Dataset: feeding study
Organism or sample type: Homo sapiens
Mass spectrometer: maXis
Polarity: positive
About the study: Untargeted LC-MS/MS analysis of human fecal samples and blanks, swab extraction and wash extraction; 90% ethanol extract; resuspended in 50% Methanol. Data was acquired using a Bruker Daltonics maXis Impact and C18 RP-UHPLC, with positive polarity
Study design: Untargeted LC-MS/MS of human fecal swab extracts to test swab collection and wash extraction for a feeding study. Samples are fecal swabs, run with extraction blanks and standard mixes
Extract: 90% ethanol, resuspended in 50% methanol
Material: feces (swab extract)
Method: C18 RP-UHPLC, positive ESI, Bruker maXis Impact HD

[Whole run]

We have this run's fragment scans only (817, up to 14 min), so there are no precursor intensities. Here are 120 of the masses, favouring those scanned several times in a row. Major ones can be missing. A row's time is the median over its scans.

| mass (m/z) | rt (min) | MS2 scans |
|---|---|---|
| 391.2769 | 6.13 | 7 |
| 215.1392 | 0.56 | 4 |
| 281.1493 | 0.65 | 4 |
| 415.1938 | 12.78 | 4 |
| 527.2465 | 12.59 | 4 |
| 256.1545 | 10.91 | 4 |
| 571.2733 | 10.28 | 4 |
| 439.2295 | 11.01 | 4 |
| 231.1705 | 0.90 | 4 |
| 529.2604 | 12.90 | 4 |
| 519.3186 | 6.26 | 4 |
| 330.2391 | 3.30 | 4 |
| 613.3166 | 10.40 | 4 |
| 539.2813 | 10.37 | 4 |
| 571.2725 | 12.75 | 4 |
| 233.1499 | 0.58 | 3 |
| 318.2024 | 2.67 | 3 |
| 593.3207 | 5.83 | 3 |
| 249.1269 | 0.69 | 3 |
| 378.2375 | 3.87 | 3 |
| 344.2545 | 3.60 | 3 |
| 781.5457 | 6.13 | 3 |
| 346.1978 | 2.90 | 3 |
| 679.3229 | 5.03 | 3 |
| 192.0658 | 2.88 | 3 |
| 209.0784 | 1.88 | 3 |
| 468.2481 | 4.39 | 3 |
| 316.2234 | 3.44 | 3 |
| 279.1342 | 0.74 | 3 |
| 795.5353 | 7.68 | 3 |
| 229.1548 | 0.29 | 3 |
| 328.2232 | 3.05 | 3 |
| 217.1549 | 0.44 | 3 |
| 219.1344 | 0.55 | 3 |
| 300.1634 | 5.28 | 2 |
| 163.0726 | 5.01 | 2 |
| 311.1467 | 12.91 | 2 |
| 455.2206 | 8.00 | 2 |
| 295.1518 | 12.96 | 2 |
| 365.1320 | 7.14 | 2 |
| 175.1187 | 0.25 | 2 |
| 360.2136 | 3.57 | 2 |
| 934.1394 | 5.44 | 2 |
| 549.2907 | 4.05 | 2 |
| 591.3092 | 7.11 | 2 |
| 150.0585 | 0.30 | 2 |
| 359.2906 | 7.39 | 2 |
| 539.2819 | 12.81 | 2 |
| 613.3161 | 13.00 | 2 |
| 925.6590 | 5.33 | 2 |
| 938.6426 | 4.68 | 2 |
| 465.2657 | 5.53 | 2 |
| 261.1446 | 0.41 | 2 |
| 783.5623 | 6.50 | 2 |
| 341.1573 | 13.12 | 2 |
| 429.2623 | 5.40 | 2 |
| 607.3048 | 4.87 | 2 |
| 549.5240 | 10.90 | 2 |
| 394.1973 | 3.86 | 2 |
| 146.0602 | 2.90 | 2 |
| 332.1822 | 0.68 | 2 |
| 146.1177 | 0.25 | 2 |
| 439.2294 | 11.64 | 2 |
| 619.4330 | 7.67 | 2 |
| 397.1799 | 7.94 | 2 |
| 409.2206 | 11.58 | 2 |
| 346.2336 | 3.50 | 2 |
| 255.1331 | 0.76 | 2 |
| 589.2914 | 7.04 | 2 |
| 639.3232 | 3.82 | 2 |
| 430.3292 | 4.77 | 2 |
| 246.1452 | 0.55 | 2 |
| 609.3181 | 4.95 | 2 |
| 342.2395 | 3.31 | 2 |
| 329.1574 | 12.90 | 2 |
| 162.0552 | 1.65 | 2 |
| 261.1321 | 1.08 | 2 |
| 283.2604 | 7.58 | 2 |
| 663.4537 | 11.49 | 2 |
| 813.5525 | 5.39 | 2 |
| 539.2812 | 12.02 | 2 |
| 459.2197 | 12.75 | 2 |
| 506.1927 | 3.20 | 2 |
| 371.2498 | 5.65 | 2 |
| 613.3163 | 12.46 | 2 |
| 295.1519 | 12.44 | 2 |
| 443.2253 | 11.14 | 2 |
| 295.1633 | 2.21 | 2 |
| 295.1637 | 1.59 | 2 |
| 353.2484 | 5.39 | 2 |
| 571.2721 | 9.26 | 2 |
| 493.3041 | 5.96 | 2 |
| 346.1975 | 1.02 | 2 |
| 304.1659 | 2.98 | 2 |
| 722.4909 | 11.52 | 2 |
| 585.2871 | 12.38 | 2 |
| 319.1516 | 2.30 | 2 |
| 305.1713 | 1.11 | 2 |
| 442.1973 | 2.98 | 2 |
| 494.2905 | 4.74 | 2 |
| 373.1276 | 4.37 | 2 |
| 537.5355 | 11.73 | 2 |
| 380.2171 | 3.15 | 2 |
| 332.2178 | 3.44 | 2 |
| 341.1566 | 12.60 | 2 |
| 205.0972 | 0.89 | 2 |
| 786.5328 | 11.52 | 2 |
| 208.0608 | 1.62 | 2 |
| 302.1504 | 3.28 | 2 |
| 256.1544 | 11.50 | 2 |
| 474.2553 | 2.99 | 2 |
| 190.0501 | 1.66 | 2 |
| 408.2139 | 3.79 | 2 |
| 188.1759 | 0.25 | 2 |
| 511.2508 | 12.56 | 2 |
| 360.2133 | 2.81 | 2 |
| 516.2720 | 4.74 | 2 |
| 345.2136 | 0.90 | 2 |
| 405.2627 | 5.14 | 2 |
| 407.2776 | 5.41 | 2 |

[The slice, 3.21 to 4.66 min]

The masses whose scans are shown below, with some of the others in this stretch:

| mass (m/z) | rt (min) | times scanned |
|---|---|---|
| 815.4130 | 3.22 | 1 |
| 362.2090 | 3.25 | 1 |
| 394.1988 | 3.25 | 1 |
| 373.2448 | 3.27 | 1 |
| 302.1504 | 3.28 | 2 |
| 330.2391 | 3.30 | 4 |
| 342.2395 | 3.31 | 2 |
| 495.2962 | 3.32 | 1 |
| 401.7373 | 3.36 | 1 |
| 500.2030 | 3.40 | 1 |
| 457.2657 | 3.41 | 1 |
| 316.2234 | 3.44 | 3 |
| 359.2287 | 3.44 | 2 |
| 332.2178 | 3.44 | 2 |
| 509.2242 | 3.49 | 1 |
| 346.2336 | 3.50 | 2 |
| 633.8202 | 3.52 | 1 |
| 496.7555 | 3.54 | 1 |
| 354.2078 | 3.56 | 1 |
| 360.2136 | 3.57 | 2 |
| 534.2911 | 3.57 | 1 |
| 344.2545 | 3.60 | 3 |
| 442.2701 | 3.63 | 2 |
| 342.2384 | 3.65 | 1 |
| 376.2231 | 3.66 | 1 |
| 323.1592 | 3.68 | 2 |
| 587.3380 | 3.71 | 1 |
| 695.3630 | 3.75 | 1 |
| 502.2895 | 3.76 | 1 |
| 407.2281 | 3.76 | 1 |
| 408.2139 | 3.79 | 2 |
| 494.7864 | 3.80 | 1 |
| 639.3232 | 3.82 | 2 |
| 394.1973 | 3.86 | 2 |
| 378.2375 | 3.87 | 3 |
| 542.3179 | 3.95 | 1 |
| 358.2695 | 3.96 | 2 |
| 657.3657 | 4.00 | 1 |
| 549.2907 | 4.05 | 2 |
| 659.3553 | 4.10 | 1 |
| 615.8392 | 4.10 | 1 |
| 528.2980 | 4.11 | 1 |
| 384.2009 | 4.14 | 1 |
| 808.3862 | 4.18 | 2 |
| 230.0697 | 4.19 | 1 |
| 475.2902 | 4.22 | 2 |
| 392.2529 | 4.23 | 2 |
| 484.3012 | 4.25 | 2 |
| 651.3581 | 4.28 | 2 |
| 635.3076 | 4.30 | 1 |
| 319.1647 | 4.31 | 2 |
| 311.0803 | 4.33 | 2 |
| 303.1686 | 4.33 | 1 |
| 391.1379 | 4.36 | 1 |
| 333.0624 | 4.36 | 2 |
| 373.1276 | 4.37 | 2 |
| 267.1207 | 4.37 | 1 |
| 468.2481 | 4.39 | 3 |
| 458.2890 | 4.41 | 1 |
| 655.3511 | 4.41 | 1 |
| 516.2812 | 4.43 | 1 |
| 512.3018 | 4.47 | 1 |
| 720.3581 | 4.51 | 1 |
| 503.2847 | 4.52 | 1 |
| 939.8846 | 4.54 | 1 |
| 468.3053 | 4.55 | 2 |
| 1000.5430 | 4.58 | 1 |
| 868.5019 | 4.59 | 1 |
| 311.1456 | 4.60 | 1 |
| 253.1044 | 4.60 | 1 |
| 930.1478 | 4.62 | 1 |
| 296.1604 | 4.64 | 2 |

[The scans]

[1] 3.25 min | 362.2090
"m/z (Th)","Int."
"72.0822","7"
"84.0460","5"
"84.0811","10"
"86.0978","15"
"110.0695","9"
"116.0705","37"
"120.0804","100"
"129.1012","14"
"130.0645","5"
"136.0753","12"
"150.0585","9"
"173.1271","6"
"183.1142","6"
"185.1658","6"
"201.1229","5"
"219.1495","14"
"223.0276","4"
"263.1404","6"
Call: Tentative composition C19H28N3O4+. Another ion of the same compound would help confirm this. (p = 0.50).
Annotated peaks:
m/z 263.1404 C14H19N2O3+
m/z 219.1495 C13H19N2O+
m/z 201.1229 C9H17N2O3+
m/z 185.1658 C10H21N2O+
m/z 136.0753 C8H10NO+
m/z 130.0645 C9H8N+
m/z 120.0804 C8H10N+
m/z 116.0705 C5H10NO2+
m/z 84.0811 C5H10N+

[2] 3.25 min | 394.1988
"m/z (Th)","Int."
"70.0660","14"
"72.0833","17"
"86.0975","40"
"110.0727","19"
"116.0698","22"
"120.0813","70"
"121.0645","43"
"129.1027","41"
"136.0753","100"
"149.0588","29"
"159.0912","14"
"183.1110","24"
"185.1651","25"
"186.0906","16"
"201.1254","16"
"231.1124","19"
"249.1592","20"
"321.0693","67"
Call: Likely Glu-Val-Phe, CC(C)C(NC(=O)C(N)CCC(=O)O)C(=O)NC(Cc1ccccc1)C(=O)O or a close isomer (C19H27N3O6, [M+H]+). A better scan would help confirm this. (p = 0.77).
Ranked candidates for C19H27N3O6 [M+H]+:
Glu-Val-Phe, CC(C)C(NC(=O)C(N)CCC(=O)O)C(=O)NC(Cc1ccccc1)C(=O)O (0.07)
Glu-Phe-Val, CC(C)C(NC(=O)C(Cc1ccccc1)NC(=O)C(N)CCC(=O)O)C(=O)O (0.07)
none of these (0.86)
Annotated peaks:
m/z 249.1592 C14H21N2O2+
m/z 231.1124 C13H15N2O2+
m/z 201.1254 C12H15N3+•
m/z 186.0906 C12H12NO+
m/z 185.1651 C10H21N2O+
m/z 159.0912 C10H11N2+
m/z 149.0588 C7H7N3O+•
m/z 136.0753 C8H10NO+
m/z 129.1027 C6H13N2O+
m/z 121.0645 C8H9O+
m/z 120.0813 C8H10N+
m/z 116.0698 C5H10NO2+
m/z 86.0975 C5H12N+
m/z 70.0660 C4H8N+

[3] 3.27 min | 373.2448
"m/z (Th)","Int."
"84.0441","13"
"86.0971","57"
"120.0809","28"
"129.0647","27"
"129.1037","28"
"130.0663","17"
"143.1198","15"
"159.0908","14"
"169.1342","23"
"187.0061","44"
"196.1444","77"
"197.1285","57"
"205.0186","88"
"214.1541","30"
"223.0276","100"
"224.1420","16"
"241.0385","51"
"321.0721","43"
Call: Likely formula C17H32N4O5 ([M+H]+, ion C17H33N4O5+).

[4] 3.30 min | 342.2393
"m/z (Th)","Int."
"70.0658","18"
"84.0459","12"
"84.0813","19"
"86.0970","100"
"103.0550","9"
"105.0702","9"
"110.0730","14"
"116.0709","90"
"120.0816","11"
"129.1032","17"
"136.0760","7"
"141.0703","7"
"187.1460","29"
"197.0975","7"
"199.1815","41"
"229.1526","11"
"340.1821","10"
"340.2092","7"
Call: Tentative composition C17H32N3O4+. (p = 0.56).
Ranked candidates for C17H31N3O4 [M+H]+:
Leu-Ile-Pro, CCC(C)C(NC(=O)C(N)CC(C)C)C(=O)N1CCCC1C(=O)O (0.21)
Ile-Leu-Pro, CCC(C)C(N)C(=O)NC(CC(C)C)C(=O)N1CCCC1C(=O)O (0.13)
Leu-Leu-Pro, CC(C)CC(N)C(=O)NC(CC(C)C)C(=O)N1CCCC1C(=O)O (0.10)
Ile-Ile-Pro, CCC(C)C(N)C(=O)NC(C(=O)N1CCCC1C(=O)O)C(C)CC (0.09)
none of these (0.47)
Annotated peaks:
m/z 199.1815 C11H23N2O+
m/z 141.0703 C11H9+
m/z 136.0760 C8H10NO+
m/z 129.1032 C6H13N2O+
m/z 120.0816 C8H10N+
m/z 116.0709 C5H10NO2+
m/z 105.0702 C8H9+
m/z 103.0550 C8H7+
m/z 86.0970 C5H12N+
m/z 84.0813 C5H10N+
m/z 70.0658 C4H8N+

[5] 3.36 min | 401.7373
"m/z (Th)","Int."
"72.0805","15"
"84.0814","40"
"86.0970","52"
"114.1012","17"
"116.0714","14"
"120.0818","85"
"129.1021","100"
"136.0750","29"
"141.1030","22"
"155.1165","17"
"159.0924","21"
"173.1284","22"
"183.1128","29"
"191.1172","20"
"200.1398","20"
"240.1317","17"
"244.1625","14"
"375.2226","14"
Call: Small ions: 141.1030 C7H13N2O+, 116.0714 C5H10NO2+, 86.0970 C5H12N+, 84.0814 C5H10N+, 72.0805 C4H10N+. Possible markers: 86.0970 (leucine or isoleucine immonium), 84.0814 (lysine or pipecolate immonium).

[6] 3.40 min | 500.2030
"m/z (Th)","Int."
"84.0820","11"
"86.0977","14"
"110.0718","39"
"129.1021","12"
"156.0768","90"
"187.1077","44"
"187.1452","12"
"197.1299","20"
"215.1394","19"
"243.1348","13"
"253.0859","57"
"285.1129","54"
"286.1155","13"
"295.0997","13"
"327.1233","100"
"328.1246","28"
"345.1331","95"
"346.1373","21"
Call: Tentative composition C25H30N3O8+. (p = 0.80).
Annotated peaks:
m/z 345.1331 C19H21O6+
m/z 327.1233 C19H19O5+
m/z 285.1129 C17H17O4+
m/z 253.0859 C16H13O3+
m/z 243.1348 C11H19N2O4+
m/z 215.1394 C10H19N2O3+
m/z 187.1452 C9H19N2O2+
m/z 187.1077 C8H15N2O3+
m/z 156.0768 C6H10N3O2+
m/z 129.1021 C6H13N2O+
m/z 110.0718 C5H8N3+

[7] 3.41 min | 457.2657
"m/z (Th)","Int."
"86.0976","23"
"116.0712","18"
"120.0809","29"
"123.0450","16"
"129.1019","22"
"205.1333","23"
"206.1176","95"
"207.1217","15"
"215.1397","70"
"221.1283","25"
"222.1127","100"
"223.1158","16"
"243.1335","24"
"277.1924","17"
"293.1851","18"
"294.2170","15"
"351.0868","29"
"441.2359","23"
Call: Tentative composition C21H37N4O7+. (p = 0.54).
Annotated peaks:
m/z 441.2359 C20H33N4O7+
m/z 294.2170 C16H28N3O2+
m/z 293.1851 C16H25N2O3+
m/z 277.1924 C16H25N2O2+
m/z 243.1335 C11H19N2O4+
m/z 222.1127 C12H16NO3+
m/z 221.1283 C12H17N2O2+
m/z 215.1397 C10H19N2O3+
m/z 206.1176 C12H16NO2+
m/z 205.1333 C12H17N2O+
m/z 129.1019 C6H13N2O+
m/z 120.0809 C8H10N+
m/z 116.0712 C5H10NO2+

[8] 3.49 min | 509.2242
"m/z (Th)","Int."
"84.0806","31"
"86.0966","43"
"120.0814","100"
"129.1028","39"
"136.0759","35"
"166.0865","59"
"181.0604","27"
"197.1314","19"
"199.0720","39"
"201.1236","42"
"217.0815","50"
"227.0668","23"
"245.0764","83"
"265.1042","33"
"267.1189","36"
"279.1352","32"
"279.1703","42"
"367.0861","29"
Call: Tentative composition C23H33N4O9+. (p = 0.59).
Annotated peaks:
m/z 279.1703 C15H23N2O3+
m/z 279.1352 C14H19N2O4+
m/z 267.1189 C9H19N2O7+
m/z 265.1042 C9H17N2O7+
m/z 245.0764 C9H13N2O6+
m/z 227.0668 C9H11N2O5+
m/z 217.0815 C8H13N2O5+
m/z 201.1236 C9H17N2O3+
m/z 199.0720 C8H11N2O4+
m/z 181.0604 C8H9N2O3+
m/z 166.0865 C9H12NO2+
m/z 136.0759 C8H10NO+
m/z 129.1028 C6H13N2O+
m/z 120.0814 C8H10N+
m/z 86.0966 C5H12N+
m/z 84.0806 C5H10N+

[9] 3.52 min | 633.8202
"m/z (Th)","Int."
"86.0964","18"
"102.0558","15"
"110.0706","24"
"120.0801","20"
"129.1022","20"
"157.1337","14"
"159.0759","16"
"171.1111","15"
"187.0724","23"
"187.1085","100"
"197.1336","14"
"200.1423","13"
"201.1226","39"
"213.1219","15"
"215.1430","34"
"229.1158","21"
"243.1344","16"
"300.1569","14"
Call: Small ions: 159.0759 C6H11N2O3+, 157.1337 C8H17N2O+, 120.0801 C8H10N+, 110.0706 C5H8N3+, 102.0558 C4H8NO2+, 86.0964 C5H12N+. Possible markers: 120.0801 (phenylalanine immonium), 110.0706 (histidine immonium), 86.0964 (leucine or isoleucine immonium).

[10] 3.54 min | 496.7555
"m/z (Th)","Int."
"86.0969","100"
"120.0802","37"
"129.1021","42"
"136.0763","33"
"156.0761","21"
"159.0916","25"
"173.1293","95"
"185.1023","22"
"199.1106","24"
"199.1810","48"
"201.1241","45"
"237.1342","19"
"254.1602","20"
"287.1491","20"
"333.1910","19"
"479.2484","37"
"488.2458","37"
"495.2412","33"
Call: Small ions: 159.0916 C10H11N2+, 156.0761 C6H10N3O2+, 136.0763 C8H10NO+, 120.0802 C8H10N+, 86.0969 C5H12N+. Possible markers: 159.0916 (tryptophan immonium), 136.0763 (tyrosine immonium), 120.0802 (phenylalanine immonium).

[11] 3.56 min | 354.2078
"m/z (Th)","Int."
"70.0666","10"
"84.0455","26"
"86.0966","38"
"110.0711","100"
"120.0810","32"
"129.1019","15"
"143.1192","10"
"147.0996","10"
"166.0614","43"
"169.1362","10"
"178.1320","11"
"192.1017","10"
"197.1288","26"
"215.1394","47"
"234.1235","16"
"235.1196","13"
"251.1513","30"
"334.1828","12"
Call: Small ions: 120.0810 C8H10N+, 110.0711 C5H8N3+, 86.0966 C5H12N+. Possible markers: 120.0810 (phenylalanine immonium), 110.0711 (histidine immonium), 86.0966 (leucine or isoleucine immonium).

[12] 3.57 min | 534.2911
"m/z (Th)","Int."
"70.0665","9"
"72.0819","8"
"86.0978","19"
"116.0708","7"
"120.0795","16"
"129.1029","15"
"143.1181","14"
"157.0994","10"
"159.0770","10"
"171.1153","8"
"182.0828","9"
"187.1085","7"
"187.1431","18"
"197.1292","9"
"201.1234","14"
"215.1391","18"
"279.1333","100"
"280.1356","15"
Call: Small ions: 143.1181 C7H15N2O+, 129.1029 C6H13N2O+, 116.0708 C5H10NO2+.

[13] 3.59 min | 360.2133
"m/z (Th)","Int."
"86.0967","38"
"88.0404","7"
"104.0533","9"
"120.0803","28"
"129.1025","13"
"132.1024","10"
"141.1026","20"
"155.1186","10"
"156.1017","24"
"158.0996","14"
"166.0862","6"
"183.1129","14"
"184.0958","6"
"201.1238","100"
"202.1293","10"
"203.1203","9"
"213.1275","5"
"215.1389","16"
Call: Tentatively Asp-Leu-Ile, CCC(C)C(NC(=O)C(CC(C)C)NC(=O)C(N)CC(=O)O)C(=O)O or a related isomer (C16H29N3O6, [M+H]+). (p = 0.50). Likely class: Polypeptides.
Annotated peaks:
m/z 215.1389 C10H19N2O3+
m/z 213.1275 C15H17O+
m/z 201.1238 C9H17N2O3+
m/z 183.1129 C9H15N2O2+
m/z 166.0862 C9H12NO2+
m/z 156.1017 C8H14NO2+
m/z 155.1186 C8H15N2O+
m/z 141.1026 C7H13N2O+
m/z 132.1024 C6H14NO2+
m/z 129.1025 C6H13N2O+
m/z 120.0803 C8H10N+
m/z 88.0404 C3H6NO2+
m/z 86.0967 C5H12N+

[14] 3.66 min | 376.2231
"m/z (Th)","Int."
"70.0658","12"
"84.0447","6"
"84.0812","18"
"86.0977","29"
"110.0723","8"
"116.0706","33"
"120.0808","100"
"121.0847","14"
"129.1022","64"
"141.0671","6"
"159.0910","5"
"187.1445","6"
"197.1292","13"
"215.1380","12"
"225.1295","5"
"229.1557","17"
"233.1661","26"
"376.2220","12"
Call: Tentative composition C20H30N3O4+. The call may need more than this one scan. (p = 0.55).
Annotated peaks:
m/z 376.2220 precursor
m/z 233.1661 C14H21N2O+
m/z 229.1557 C11H21N2O3+
m/z 197.1292 C10H17N2O2+
m/z 187.1445 C9H19N2O2+
m/z 159.0910 C10H11N2+
m/z 129.1022 C6H13N2O+
m/z 120.0808 C8H10N+
m/z 116.0706 C5H10NO2+
m/z 110.0723 C5H8N3+
m/z 84.0812 C5H10N+
m/z 84.0447 C4H6NO+
m/z 70.0658 C4H8N+

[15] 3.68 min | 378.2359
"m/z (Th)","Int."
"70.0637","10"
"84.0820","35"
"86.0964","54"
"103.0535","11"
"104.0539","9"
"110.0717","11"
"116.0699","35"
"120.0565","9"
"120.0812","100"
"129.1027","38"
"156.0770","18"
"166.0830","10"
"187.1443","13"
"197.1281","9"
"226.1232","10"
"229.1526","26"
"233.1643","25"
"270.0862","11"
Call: Small ions: 129.1027 C6H13N2O+, 120.0812 C8H10N+, 116.0699 C5H10NO2+, 103.0535 C8H7+, 86.0964 C5H12N+. Possible markers: 120.0812 (phenylalanine immonium), 86.0964 (leucine or isoleucine immonium).

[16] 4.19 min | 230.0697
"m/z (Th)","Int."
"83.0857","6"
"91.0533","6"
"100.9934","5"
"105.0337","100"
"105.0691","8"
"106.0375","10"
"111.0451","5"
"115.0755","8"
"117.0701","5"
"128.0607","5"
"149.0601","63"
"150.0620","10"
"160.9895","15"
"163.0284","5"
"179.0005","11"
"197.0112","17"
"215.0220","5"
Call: Small ions: 115.0755 C6H11O2+, 83.0857 C6H11+.

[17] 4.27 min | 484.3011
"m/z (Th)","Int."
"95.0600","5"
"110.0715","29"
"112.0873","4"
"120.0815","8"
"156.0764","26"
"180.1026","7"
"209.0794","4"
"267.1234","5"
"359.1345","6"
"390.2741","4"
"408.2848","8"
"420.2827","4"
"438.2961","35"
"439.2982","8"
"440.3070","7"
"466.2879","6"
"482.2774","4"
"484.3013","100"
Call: Losses from the precursor: CH2O2 to 438.2961. Small ions: 156.0764 C6H10N3O2+, 120.0815 C8H10N+, 95.0600 C5H7N2+. Possible markers: 120.0815 (phenylalanine immonium). Ranked ion formulas (unconfirmed): C24H42N3O7+ 0.45.

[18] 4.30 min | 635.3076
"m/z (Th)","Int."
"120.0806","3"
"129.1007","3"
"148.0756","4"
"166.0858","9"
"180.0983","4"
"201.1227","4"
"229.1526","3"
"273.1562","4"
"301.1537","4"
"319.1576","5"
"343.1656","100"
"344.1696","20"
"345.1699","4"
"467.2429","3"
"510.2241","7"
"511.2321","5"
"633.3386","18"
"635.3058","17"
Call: Tentative composition C34H43N4O8+. The call may need more than this one scan. (p = 0.62).
Annotated peaks:
m/z 635.3058 precursor
m/z 511.2321 C29H35O8+
m/z 510.2241 C27H32N3O7+
m/z 343.1656 C19H23N2O4+
m/z 301.1537 C17H21N2O3+
m/z 166.0858 C9H12NO2+

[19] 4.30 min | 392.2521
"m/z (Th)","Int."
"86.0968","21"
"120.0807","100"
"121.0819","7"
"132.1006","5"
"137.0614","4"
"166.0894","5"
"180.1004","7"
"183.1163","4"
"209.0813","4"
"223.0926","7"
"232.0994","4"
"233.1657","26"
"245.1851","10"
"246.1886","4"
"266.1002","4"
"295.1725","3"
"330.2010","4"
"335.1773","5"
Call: Small ions: 120.0807 C8H10N+, 86.0968 C5H12N+. Possible markers: 120.0807 (phenylalanine immonium), 86.0968 (leucine or isoleucine immonium).

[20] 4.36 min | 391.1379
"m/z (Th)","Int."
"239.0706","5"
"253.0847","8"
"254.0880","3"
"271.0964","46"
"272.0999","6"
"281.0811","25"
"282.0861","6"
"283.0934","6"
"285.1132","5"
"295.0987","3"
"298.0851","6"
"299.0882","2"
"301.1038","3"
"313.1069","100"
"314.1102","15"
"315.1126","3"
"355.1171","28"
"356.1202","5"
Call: Likely formula C20H22O8 ([M+H]+, ion C20H23O8+). (p = 0.85).
Ranked candidates for C20H22O8 [M+H]+:
COc1cc(CCC(=O)O)cc(-c2cc(CCC(=O)O)cc(OC)c2O)c1O (0.30)
COc1ccc(-c2c(CCC(=O)O)cc(OC)c(OC)c2OC)c(C(=O)O)c1 (0.04)
none of these (0.66)
Annotated peaks:
m/z 355.1171 C20H19O6+
m/z 313.1069 C18H17O5+
m/z 285.1132 C17H17O4+
m/z 281.0811 C17H13O4+
m/z 271.0964 C16H15O4+
m/z 239.0706 C15H11O3+

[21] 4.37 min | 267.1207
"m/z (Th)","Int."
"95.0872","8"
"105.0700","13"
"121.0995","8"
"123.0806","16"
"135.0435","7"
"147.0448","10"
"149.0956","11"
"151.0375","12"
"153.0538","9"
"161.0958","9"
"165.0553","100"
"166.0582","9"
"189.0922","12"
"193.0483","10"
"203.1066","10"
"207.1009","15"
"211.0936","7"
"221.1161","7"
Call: Small ions: 105.0700 C8H9+. Ranked ion formulas (unconfirmed): C12H20NaO5+ 0.10.

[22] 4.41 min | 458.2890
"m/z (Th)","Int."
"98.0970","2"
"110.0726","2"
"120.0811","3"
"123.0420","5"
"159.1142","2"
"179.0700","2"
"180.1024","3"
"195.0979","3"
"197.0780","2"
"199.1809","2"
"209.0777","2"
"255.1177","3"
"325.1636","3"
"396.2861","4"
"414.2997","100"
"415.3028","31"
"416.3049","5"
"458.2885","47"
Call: Tentative composition C27H40NO5+. (p = 0.53).
Annotated peaks:
m/z 458.2885 precursor
m/z 414.2997 C26H40NO3+

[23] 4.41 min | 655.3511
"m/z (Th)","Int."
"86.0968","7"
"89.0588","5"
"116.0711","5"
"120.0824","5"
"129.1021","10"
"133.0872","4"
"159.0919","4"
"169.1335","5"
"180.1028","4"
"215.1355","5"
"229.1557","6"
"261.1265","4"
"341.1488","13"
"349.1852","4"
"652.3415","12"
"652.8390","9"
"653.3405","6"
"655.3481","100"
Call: Small ions: 159.0919 C10H11N2+, 116.0711 C5H10NO2+, 86.0968 C5H12N+. Possible markers: 159.0919 (tryptophan immonium), 86.0968 (leucine or isoleucine immonium).

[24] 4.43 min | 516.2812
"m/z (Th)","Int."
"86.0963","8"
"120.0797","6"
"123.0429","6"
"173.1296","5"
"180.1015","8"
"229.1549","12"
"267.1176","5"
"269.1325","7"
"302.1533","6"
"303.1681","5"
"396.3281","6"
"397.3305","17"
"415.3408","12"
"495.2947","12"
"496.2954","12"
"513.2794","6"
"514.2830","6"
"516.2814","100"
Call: Small ions: 86.0963 C5H12N+. Possible markers: 86.0963 (leucine or isoleucine immonium).

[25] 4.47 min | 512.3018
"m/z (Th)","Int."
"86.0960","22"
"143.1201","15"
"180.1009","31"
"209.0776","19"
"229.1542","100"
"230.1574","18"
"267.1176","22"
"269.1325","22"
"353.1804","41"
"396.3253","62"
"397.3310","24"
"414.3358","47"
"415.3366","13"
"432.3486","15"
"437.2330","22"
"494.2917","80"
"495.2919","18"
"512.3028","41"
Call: Losses from the precursor: H2O to 494.2917. Small ions: 86.0960 C5H12N+. Possible markers: 86.0960 (leucine or isoleucine immonium).

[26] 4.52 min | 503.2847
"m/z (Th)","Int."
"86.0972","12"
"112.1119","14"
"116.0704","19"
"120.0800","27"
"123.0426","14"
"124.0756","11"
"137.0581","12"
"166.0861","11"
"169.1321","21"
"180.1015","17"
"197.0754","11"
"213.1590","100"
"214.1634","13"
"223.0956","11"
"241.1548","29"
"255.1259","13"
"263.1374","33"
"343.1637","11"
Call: Small ions: 116.0704 C5H10NO2+, 112.1119 C7H14N+, 86.0972 C5H12N+.

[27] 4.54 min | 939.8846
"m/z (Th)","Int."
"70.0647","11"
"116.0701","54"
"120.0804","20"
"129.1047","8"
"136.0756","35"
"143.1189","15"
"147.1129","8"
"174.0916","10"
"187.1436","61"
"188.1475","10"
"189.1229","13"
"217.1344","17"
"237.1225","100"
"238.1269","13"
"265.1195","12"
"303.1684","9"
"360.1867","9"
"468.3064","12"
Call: Small ions: 147.1129 C6H15N2O2+, 143.1189 C7H15N2O+, 120.0804 C8H10N+, 116.0701 C5H10NO2+, 70.0647 C4H8N+. Possible markers: 120.0804 (phenylalanine immonium).

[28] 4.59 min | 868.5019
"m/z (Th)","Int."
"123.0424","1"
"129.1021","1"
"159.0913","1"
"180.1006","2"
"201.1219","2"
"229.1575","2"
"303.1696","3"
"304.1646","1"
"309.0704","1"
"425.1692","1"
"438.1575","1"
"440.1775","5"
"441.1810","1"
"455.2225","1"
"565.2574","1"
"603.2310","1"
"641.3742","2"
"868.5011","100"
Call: Small ions: 159.0913 C10H11N2+. Possible markers: 159.0913 (tryptophan immonium).

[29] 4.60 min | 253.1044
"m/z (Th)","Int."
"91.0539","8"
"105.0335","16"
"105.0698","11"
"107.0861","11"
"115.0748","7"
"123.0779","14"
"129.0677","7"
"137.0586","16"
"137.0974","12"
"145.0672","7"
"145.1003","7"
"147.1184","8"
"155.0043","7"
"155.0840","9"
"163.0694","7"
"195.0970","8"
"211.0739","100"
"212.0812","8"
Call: Small ions: 107.0861 C8H11+, 91.0539 C7H7+.

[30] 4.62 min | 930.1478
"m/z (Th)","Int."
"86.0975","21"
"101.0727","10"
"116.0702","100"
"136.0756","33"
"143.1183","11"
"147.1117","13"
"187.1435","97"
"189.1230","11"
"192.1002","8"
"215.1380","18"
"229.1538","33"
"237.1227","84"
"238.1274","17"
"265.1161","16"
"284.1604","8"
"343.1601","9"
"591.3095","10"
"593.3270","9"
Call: Small ions: 143.1183 C7H15N2O+, 116.0702 C5H10NO2+.

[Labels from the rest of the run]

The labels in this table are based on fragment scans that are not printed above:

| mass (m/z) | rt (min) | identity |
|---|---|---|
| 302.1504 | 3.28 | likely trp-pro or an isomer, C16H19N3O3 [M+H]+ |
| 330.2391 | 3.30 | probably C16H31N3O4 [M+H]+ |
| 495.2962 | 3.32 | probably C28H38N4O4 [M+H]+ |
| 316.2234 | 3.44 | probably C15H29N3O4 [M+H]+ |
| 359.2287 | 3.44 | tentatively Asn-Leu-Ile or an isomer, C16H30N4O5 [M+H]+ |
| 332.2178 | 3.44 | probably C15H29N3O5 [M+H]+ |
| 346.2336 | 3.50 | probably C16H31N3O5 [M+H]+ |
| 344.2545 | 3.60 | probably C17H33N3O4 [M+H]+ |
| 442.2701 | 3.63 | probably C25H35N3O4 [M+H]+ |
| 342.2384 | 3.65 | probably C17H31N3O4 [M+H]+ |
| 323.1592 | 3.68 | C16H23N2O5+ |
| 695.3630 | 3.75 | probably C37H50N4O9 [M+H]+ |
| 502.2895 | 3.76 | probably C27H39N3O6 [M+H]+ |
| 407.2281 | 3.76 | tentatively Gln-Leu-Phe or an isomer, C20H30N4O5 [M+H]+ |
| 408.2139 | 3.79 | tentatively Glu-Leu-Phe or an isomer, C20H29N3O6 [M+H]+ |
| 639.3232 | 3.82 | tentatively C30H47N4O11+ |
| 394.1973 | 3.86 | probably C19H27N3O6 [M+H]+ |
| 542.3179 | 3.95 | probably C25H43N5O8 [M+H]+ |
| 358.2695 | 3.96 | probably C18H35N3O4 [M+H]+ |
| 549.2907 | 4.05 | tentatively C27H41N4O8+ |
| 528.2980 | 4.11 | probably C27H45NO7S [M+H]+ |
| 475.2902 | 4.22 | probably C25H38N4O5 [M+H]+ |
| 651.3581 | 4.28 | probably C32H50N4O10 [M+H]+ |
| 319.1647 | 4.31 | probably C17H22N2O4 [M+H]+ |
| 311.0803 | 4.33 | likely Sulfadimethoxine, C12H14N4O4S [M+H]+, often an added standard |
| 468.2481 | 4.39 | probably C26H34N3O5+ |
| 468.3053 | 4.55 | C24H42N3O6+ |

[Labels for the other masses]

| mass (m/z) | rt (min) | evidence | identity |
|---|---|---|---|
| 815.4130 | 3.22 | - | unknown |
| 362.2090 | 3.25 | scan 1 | tentatively C19H28N3O4+ |
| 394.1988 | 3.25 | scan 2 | likely Glu-Val-Phe or an isomer, C19H27N3O6 [M+H]+ |
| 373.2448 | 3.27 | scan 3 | probably C17H32N4O5 [M+H]+ |
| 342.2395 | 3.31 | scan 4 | tentatively C17H32N3O4+ |
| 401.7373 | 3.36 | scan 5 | unknown |
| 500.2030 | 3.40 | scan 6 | tentatively C25H30N3O8+ |
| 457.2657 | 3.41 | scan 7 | tentatively C21H37N4O7+ |
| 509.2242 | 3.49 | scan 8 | tentatively C23H33N4O9+ |
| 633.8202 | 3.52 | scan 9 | unknown |
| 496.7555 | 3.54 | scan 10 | unknown |
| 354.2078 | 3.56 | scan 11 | unknown |
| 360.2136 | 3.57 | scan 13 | tentatively Asp-Leu-Ile or an isomer, C16H29N3O6 [M+H]+ |
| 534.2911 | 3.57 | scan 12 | unknown |
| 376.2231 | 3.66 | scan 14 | tentatively C20H30N3O4+ |
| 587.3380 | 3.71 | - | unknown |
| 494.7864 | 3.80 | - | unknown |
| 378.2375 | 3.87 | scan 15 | unknown |
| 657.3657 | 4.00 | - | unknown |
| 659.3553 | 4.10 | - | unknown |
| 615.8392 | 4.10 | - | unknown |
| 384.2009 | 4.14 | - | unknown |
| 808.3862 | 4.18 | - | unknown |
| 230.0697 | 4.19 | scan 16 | unknown |
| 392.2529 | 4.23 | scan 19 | unknown |
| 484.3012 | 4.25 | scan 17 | unknown |
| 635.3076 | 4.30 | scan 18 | tentatively C34H43N4O8+ |
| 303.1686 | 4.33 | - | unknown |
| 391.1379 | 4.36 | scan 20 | probably C20H22O8 [M+H]+ |
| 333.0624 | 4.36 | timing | probably [M+Na]+ of the molecule that gives 311.0803 (likely Sulfadimethoxine), often an added standard |
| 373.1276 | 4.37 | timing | probably [M+H-H2O]+ of the molecule that gives 391.1379 (C20H22O8) |
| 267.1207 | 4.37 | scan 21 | unknown |
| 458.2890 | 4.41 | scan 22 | tentatively C27H40NO5+ |
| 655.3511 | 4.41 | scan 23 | unknown |
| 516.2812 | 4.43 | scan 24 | unknown |
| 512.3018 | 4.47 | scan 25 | unknown |
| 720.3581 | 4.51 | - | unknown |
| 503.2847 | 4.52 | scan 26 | unknown |
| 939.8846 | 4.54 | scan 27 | unknown |
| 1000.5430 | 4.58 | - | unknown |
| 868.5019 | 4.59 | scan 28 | unknown |
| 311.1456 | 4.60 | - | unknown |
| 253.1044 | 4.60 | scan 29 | unknown |
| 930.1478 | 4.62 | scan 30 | unknown |
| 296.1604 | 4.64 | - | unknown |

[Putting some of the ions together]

- At 4.33 min, 2 masses probably come from one molecule, likely Sulfadimethoxine (C12H14N4O4S), often an added standard: 311.0803 [M+H]+ and 333.0624 [M+Na]+.
- At 4.36 min, 2 masses probably come from one molecule, C20H22O8: 391.1379 [M+H]+ and 373.1276 [M+H-H2O]+.